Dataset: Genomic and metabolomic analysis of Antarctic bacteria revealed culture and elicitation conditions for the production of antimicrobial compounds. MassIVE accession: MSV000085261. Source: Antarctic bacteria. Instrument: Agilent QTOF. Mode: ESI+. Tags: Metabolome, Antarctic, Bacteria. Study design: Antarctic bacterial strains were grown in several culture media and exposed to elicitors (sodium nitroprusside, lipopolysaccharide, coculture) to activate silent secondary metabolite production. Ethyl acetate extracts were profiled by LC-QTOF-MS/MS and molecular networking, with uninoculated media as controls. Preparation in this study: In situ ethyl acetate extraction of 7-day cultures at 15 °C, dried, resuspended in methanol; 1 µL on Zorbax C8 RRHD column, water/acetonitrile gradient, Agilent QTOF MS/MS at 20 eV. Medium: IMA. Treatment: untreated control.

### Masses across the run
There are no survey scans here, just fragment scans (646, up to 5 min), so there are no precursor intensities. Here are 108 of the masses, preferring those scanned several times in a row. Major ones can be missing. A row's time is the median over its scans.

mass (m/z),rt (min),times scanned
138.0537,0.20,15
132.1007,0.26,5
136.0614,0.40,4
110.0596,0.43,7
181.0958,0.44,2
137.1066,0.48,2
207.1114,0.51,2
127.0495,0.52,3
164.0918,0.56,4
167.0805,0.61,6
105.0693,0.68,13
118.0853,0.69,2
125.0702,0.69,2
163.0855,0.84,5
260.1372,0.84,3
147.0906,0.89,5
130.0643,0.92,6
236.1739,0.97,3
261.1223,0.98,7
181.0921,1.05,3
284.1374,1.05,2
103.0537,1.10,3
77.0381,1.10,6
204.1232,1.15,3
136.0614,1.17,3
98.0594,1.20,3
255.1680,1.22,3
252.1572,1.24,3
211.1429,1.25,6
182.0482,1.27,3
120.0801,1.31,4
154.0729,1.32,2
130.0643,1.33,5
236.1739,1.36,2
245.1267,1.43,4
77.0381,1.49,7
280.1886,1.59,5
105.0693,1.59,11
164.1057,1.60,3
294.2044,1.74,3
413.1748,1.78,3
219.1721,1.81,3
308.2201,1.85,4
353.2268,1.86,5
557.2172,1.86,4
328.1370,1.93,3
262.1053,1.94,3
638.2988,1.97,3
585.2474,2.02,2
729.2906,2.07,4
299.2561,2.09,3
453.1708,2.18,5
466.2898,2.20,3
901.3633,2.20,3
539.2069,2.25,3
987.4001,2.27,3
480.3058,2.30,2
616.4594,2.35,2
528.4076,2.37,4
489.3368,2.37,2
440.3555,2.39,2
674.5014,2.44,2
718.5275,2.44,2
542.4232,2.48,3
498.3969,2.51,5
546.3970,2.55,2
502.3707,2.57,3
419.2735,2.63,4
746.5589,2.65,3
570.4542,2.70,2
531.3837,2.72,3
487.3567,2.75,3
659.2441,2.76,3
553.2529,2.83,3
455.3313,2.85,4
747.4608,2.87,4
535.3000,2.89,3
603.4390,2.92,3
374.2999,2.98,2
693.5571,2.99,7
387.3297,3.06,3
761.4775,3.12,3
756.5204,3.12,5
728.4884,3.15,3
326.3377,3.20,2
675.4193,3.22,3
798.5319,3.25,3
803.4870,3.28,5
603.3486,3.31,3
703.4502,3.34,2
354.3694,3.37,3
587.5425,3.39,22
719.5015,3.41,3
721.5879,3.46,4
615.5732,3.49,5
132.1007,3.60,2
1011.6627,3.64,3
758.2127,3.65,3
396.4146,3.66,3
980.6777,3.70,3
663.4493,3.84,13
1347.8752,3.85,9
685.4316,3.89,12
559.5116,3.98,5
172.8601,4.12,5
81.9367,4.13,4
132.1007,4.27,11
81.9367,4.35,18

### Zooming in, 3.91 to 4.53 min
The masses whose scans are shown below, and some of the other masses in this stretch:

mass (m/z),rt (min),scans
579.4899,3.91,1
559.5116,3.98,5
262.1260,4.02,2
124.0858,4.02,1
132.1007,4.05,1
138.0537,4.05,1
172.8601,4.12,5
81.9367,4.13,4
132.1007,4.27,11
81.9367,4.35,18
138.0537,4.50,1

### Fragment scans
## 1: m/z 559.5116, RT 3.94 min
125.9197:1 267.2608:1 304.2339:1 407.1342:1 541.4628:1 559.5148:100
Ion formula C34H68N2NaO2+; adduct and structure open. Another ion of the same compound would help confirm this.

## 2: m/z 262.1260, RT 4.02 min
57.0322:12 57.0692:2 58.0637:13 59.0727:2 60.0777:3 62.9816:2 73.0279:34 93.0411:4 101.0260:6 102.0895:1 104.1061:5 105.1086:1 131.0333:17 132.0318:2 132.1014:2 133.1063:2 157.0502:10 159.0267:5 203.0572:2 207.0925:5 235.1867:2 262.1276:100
Ion formula probably C11H20NO6+. A better scan would help confirm this.
Assigned peaks:
57.0322 C3H5O+
57.0692 C4H9+
58.0637 C3H8N+
73.0279 C3H5O2+
102.0895 C5H12NO+
104.1061 C5H14NO+
131.0333 C5H7O4+
132.1014 C6H14NO2+
157.0502 C7H9O4+
159.0267 C6H7O5+
262.1276 precursor

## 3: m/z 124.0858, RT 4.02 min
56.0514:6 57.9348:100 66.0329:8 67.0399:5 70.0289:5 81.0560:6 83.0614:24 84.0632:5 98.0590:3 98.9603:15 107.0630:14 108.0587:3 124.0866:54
Ion formula probably C6H10N3+. Much of the strong signal is not assigned to this ion.

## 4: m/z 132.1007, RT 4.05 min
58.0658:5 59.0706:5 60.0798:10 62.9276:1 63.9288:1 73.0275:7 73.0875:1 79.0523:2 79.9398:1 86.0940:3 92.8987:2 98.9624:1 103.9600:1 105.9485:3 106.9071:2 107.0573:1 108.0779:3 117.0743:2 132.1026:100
C6H14NO2+; most likely C6H13NO2 as [M+H]+. No structure assigned.

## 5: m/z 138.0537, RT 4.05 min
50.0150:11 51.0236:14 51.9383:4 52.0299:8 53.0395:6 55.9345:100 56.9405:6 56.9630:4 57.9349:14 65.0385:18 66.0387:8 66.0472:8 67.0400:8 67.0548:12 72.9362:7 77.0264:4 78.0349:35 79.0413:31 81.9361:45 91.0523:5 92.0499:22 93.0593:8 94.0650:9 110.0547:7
Ion formula C7H8NO2+; adduct and structure open. Much of the strong signal is not assigned to this ion.

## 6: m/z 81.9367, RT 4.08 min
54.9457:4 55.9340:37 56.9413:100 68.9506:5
Likely inorganic or metal-containing ion.

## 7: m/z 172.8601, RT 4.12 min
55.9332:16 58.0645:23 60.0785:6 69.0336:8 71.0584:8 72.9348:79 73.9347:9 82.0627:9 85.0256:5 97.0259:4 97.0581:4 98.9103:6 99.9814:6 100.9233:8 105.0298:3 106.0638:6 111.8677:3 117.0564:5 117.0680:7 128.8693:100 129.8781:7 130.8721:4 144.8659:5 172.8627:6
Likely inorganic or metal-containing ion. A better scan would help confirm this.

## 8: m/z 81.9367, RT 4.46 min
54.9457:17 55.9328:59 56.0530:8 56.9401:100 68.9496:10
Likely inorganic or metal-containing ion.

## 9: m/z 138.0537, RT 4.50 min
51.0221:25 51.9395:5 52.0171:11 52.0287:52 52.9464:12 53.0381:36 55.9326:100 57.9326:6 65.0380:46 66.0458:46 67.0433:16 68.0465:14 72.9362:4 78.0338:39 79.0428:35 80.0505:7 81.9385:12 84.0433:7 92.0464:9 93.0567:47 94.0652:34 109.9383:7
Ion formula C7H8NO2+; adduct and structure open. Likely class: Pyridines and derivatives.
Assigned peaks:
51.0221 C4H3+ (C3H5NO2 lost)
52.0171 C3H2N+ (C4H6O2 lost)
53.0381 C4H5+ (C3H3NO2 lost)
65.0380 C5H5+ (C2H3NO2 lost)
78.0338 C5H4N+ (C2H4O2 lost)
80.0505 C5H6N+ (C2H2O2 lost)
84.0433 C4H6NO+ (C3H2O lost)
94.0652 C6H8N+ (CO2 lost)

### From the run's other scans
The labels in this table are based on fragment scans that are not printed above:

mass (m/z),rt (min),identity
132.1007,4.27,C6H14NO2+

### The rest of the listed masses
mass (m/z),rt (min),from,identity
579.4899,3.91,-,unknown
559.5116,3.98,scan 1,probably C34H68N2NaO2+
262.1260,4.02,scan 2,tentatively C11H20NO6+
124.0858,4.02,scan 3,tentatively C6H10N3+ (the spectrum may be mixed)
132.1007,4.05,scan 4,probably C6H13NO2 [M+H]+
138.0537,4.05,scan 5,probably C7H8NO2+ (the spectrum may be mixed)
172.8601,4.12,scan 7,probably an inorganic or metal-containing ion
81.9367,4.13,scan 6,probably an inorganic or metal-containing ion
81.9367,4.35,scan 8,probably an inorganic or metal-containing ion
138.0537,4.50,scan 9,C7H8NO2+